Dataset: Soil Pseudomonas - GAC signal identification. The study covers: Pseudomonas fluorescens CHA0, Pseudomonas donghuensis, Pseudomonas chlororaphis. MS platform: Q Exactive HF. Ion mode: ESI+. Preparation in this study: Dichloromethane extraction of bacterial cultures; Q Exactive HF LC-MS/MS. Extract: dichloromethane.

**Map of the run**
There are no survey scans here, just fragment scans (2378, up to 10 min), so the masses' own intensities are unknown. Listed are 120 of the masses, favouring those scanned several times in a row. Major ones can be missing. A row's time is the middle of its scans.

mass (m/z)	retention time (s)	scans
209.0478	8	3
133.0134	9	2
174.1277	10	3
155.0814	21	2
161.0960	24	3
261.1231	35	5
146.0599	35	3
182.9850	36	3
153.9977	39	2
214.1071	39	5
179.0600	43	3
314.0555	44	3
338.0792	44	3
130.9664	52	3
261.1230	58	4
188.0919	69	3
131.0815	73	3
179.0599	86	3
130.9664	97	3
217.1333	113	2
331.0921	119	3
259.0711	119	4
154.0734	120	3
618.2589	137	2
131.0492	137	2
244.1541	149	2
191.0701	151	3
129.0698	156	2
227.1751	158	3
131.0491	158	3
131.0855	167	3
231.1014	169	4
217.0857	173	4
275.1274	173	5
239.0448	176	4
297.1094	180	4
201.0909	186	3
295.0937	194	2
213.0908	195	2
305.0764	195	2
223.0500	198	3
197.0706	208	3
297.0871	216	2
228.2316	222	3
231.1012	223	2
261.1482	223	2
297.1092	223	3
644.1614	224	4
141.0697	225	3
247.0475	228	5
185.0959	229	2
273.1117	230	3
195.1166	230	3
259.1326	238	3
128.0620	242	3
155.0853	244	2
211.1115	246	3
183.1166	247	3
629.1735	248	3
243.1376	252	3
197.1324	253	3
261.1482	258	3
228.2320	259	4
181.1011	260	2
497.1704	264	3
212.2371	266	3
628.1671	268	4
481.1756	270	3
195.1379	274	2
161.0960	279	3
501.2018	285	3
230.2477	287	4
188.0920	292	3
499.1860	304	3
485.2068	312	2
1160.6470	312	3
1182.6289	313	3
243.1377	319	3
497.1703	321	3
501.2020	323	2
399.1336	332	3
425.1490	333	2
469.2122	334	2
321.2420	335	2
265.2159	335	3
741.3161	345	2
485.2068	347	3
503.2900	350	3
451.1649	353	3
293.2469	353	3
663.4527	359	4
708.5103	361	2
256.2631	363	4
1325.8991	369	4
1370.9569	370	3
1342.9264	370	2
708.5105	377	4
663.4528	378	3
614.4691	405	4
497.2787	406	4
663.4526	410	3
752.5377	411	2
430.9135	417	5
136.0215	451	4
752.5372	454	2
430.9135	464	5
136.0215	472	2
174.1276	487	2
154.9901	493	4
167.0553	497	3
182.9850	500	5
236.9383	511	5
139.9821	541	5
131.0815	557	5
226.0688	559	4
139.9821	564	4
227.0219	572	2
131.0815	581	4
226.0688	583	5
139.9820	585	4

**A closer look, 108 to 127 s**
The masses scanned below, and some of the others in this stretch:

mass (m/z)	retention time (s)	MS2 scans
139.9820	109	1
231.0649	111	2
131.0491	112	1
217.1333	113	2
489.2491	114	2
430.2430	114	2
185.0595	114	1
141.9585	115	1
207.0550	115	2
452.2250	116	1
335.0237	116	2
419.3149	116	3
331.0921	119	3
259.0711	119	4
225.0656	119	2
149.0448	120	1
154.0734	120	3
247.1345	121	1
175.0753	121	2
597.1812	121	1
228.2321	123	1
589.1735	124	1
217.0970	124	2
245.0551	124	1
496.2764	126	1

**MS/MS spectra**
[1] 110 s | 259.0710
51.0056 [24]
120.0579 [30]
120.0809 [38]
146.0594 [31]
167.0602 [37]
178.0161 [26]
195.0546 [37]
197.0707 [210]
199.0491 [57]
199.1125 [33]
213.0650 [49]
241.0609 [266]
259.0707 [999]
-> Likely formula C13H10N2O4 ([M+H]+, ion C13H11N2O4+).
Peaks:
  m/z 120.0579 C8H8O+•
  m/z 146.0594 C9H8NO+
  m/z 167.0602 C11H7N2+ (loss of C2H4O4)
  m/z 195.0546 C12H7N2O+ (loss of CH2O2 + H2O)
  m/z 197.0707 C12H9N2O+ (loss of CH2O3)
  m/z 241.0609 C13H9N2O3+ (loss of H2O)
  m/z 259.0707 precursor
Chance of each structure for C13H10N2O4 [M+H]+:
  O=C(O)c1cc2c([nH]c3ccccc32)c(C(O)O)n1 (in silico) (0.10)
  O=C(O)C(O)c1nccc2c1[nH]c1c(O)cccc12 (in silico) (0.04)
  not listed (0.86)

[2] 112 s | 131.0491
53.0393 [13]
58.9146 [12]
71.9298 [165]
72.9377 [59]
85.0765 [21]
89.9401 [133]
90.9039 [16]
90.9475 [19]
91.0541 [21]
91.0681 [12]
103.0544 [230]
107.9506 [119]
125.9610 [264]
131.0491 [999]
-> Tentatively Cinnamic acid, O=C(O)C=Cc1ccccc1 (C9H8O2, [M+H-H2O]+).

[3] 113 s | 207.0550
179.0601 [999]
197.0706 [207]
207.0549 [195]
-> Likely formula C13H6N2O ([M+H]+, ion C13H7N2O+).
Peaks:
  m/z 179.0601 C12H7N2+ (loss of CO)
  m/z 207.0549 precursor
Chance of each structure:
  phenazine-1-carboxylic acid, O=C(O)c1cccc2nc3ccccc3nc12 as [M+H-H2O]+ (0.10)
  2-(3-formylinden-1-ylidene)propanedinitrile, N#CC(C#N)=C1C=C(C=O)c2ccccc21 as [M+H]+ (0.06)
  not listed (0.84)

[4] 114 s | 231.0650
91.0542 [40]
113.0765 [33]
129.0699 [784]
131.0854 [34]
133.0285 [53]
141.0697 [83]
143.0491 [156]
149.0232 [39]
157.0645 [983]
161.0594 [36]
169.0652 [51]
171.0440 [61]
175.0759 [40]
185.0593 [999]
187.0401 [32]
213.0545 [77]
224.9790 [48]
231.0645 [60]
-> Ion formula C13H11O4+; adduct and structure open.
Peaks:
  m/z 91.0542 C7H7+
  m/z 129.0699 C10H9+
  m/z 133.0285 C8H5O2+ (loss of C5H6O2)
  m/z 141.0697 C11H9+ (loss of C2H2O4)
  m/z 143.0491 C10H7O+ (loss of C3H4O3)
  m/z 157.0645 C11H9O+ (loss of C2H2O3)
  m/z 169.0652 C12H9O+ (loss of CH2O3)
  m/z 171.0440 C11H7O2+ (loss of C2H4O2)
  m/z 175.0759 C11H11O2+ (loss of C2O2)
  m/z 185.0593 C12H9O2+ (loss of CH2O2)
  m/z 213.0545 C13H9O3+ (loss of H2O)
  m/z 231.0645 precursor
Chance of each structure for C13H10O4 [M+H]+:
  O=C1CCC2(O1)C(=O)c1ccccc1C1OC12 (0.10)
  not listed (0.90)

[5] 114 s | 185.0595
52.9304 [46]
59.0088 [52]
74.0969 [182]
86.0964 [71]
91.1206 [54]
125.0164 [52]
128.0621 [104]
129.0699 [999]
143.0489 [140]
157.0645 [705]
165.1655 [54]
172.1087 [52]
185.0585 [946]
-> Ion formula C12H9O2+; adduct and structure open.
Peaks:
  m/z 128.0621 C10H8+•
  m/z 129.0699 C10H9+ (loss of C2O2)
  m/z 143.0489 C10H7O+ (loss of C2H2O)
  m/z 157.0645 C11H9O+ (loss of CO)
  m/z 185.0585 precursor

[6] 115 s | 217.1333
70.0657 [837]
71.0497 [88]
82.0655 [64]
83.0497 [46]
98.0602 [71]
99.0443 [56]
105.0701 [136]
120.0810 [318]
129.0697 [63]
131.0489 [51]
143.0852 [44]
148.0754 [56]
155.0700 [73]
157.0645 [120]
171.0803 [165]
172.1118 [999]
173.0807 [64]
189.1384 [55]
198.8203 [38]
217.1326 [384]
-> Ion formula C13H17N2O+; adduct and structure open.
Peaks:
  m/z 70.0657 C4H8N+
  m/z 71.0497 C4H7O+
  m/z 82.0655 C5H8N+
  m/z 83.0497 C5H7O+
  m/z 98.0602 C5H8NO+
  m/z 105.0701 C8H9+
  m/z 120.0810 C8H10N+ (loss of C5H7NO)
  m/z 129.0697 C10H9+ (loss of C3H8N2O)
  m/z 131.0489 C9H7O+ (loss of C4H10N2)
  m/z 143.0852 C11H11+ (loss of C2H6N2O)
  m/z 148.0754 C9H10NO+ (loss of C4H7N)
  m/z 157.0645 C11H9O+ (loss of C2H8N2)
  m/z 171.0803 C12H11O+ (loss of CH6N2)
  m/z 172.1118 C12H14N+ (loss of CH3NO)
  m/z 189.1384 C12H17N2+ (loss of CO)
  m/z 217.1326 precursor

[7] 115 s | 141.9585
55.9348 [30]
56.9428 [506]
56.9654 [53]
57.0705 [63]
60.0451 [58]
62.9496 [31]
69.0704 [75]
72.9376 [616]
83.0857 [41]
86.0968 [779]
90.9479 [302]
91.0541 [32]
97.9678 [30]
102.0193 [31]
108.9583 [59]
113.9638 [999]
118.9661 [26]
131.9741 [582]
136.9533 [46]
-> Likely inorganic or metal-containing ion.

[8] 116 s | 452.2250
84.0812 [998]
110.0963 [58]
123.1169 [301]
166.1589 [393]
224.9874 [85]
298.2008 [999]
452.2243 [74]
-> [M+Na]+ of C21H35NO8; a weak lead is COC(=O)CCC(=O)OCCN1C(C)(C)CC(OC(=O)CCC(=O)OC)CC1(C)C or something close to it.
Peaks:
  m/z 84.0812 C5H10N+
  m/z 110.0963 C7H12N+
  m/z 123.1169 C9H15+
  m/z 166.1589 C11H20N+
  m/z 298.2008 C16H28NO4+
  m/z 452.2243 precursor
Chance of each structure for C21H35NO8 [M+Na]+:
  COC(=O)CCC(=O)OCCN1C(C)(C)CC(OC(=O)CCC(=O)OC)CC1(C)C (0.38)
  not listed (0.62)

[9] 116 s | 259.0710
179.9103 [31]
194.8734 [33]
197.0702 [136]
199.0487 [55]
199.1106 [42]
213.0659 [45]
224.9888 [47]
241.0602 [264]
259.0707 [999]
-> Best ion formula, uncertain: C13H11N2O4+. This ion alone may not settle the call.
Peaks:
  m/z 197.0702 C12H9N2O+ (loss of CH2O3)
  m/z 213.0659 C12H9N2O2+ (loss of CH2O2)
  m/z 241.0602 C13H9N2O3+ (loss of H2O)
  m/z 259.0707 precursor

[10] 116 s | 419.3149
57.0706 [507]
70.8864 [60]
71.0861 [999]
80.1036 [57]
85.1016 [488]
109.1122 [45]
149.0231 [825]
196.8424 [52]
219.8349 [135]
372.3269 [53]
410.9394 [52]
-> Likely formula C26H42O4 ([M+H]+, ion C26H43O4+).
Peaks:
  m/z 57.0706 C4H9+
  m/z 71.0861 C5H11+
  m/z 85.1016 C6H13+
  m/z 149.0231 C8H5O3+

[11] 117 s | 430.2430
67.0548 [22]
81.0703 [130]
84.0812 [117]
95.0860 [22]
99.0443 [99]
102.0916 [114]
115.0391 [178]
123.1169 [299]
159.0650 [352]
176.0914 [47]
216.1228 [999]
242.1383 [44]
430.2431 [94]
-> Elutes with scan 8, and the two masses fit one molecule, C21H35NO8, as [M+Na]+ there and [M+H]+ here. So this ion is probably C21H36NO8+.
Peaks:
  m/z 81.0703 C6H9+
  m/z 84.0812 C5H10N+
  m/z 99.0443 C5H7O2+
  m/z 102.0916 C5H12NO+
  m/z 115.0391 C5H7O3+
  m/z 123.1169 C9H15+
  m/z 159.0650 C7H11O4+
  m/z 176.0914 C7H14NO4+
  m/z 216.1228 C10H18NO4+
  m/z 242.1383 C12H20NO4+
  m/z 430.2431 precursor

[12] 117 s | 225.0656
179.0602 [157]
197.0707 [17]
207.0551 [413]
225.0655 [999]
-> Likely phenazine-1-carboxylic acid, O=C(O)c1cccc2nc3ccccc3nc12 (C13H8N2O2, [M+H]+). Class: Diazanaphthalenes.
Peaks:
  m/z 179.0602 C12H7N2+ (loss of CH2O2)
  m/z 197.0707 C12H9N2O+ (loss of CO)
  m/z 207.0551 C13H7N2O+ (loss of H2O)
  m/z 225.0655 precursor
Chance of each structure for C13H8N2O2 [M+H]+:
  phenazine-1-carboxylic acid, O=C(O)c1cccc2nc3ccccc3nc12 (0.90)
  not listed (0.10)

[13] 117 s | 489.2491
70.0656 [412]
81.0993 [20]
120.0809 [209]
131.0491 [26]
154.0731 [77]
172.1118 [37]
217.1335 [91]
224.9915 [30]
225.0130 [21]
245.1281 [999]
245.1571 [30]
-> Ion formula C28H33N4O4+; adduct and structure open.
Peaks:
  m/z 70.0656 C4H8N+
  m/z 120.0809 C8H10N+
  m/z 217.1335 C13H17N2O+
  m/z 245.1281 C14H17N2O2+

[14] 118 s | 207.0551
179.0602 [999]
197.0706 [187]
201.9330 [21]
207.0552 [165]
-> Likely formula C13H6N2O ([M+H]+, ion C13H7N2O+).
Peaks:
  m/z 179.0602 C12H7N2+ (loss of CO)
  m/z 207.0552 precursor
Chance of each structure:
  phenazine-1-carboxylic acid, O=C(O)c1cccc2nc3ccccc3nc12 as [M+H-H2O]+ (0.13)
  3-(diisocyanomethylidene)-2-methylideneinden-1-one, [C-]#[N+]C([N+]#[C-])=C1C(=C)C(=O)c2ccccc21 as [M+H]+ (0.05)
  not listed (0.82)

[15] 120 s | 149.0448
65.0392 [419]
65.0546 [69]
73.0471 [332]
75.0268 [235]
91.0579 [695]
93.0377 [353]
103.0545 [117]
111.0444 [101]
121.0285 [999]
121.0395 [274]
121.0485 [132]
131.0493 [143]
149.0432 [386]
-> Low-mass fragments fit 121.0395 C6H5N2O+, 111.0444 C6H7O2+. No confident formula. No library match.

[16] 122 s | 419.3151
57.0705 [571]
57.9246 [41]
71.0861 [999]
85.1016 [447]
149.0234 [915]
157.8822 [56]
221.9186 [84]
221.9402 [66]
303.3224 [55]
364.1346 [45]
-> Likely formula C26H42O4 ([M+H]+, ion C26H43O4+).
Peaks:
  m/z 57.0705 C4H9+
  m/z 71.0861 C5H11+
  m/z 85.1016 C6H13+
  m/z 149.0234 C8H5O3+

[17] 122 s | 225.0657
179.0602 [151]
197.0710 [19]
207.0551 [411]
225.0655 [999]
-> Likely phenazine-1-carboxylic acid, O=C(O)c1cccc2nc3ccccc3nc12 (C13H8N2O2, [M+H]+). Class: Diazanaphthalenes.
Peaks:
  m/z 179.0602 C12H7N2+ (loss of CH2O2)
  m/z 197.0710 C12H9N2O+ (loss of CO)
  m/z 207.0551 C13H7N2O+ (loss of H2O)
  m/z 225.0655 precursor
Chance of each structure for C13H8N2O2 [M+H]+:
  phenazine-1-carboxylic acid, O=C(O)c1cccc2nc3ccccc3nc12 (0.90)
  not listed (0.10)

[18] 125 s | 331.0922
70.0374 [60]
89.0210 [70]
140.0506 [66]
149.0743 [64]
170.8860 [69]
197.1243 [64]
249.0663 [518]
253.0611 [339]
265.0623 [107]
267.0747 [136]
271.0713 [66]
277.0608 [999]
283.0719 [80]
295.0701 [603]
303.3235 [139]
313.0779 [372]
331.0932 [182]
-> Likely formula C16H14N2O6 ([M+H]+, ion C16H15N2O6+).
Peaks:
  m/z 140.0506 C10H6N+
  m/z 249.0663 C15H9N2O2+
  m/z 253.0611 C14H9N2O3+ (loss of C2H6O3)
  m/z 267.0747 C12H13NO6+•
  m/z 271.0713 C14H11N2O4+ (loss of C2H4O2)
  m/z 277.0608 C16H9N2O3+ (loss of 3 H2O)
  m/z 283.0719 C15H11N2O4+ (loss of CH4O2)
  m/z 331.0932 precursor

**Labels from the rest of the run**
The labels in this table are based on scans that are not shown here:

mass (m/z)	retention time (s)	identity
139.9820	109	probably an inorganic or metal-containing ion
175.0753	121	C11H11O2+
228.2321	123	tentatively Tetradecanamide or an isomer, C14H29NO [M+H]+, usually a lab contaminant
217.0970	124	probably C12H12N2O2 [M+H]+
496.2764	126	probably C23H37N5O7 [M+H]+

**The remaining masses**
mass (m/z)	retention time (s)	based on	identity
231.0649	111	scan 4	C13H11O4+
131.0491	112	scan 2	tentatively Cinnamic acid, C9H8O2 [M+H-H2O]+
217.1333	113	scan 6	C13H17N2O+
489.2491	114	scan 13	C28H33N4O4+
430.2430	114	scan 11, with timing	probably [M+H]+ of the molecule that gives 452.2250 (C21H35NO8), usually a lab contaminant
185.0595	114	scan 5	C12H9O2+
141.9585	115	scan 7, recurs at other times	probably an inorganic or metal-containing ion (perhaps background, or a peak's tail)
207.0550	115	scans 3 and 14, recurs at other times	probably C13H6N2O [M+H]+ (perhaps background, or a peak's tail)
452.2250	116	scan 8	tentatively COC(=O)CCC(=O)OCCN1C(C)(C)CC(OC(=O)CCC(=O)OC)CC1(C)C or an isomer, C21H35NO8 [M+Na]+, usually a lab contaminant
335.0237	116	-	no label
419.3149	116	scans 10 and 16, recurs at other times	probably C26H42O4 [M+H]+ (perhaps background, or a peak's tail)
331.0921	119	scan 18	probably C16H14N2O6 [M+H]+
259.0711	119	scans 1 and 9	probably C13H10N2O4 [M+H]+
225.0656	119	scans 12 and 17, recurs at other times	likely phenazine-1-carboxylic acid, C13H8N2O2 [M+H]+ (perhaps background, or a peak's tail)
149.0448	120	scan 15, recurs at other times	no label (perhaps background, or a peak's tail)
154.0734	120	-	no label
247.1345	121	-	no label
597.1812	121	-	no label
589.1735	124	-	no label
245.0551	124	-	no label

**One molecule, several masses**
- At 116 s, 2 masses probably come from one molecule, tentatively COC(=O)CCC(=O)OCCN1C(C)(C)CC(OC(=O)CCC(=O)OC)CC1(C)C or an isomer (C21H35NO8), usually a lab contaminant: 452.2250 [M+Na]+ and 430.2430 [M+H]+.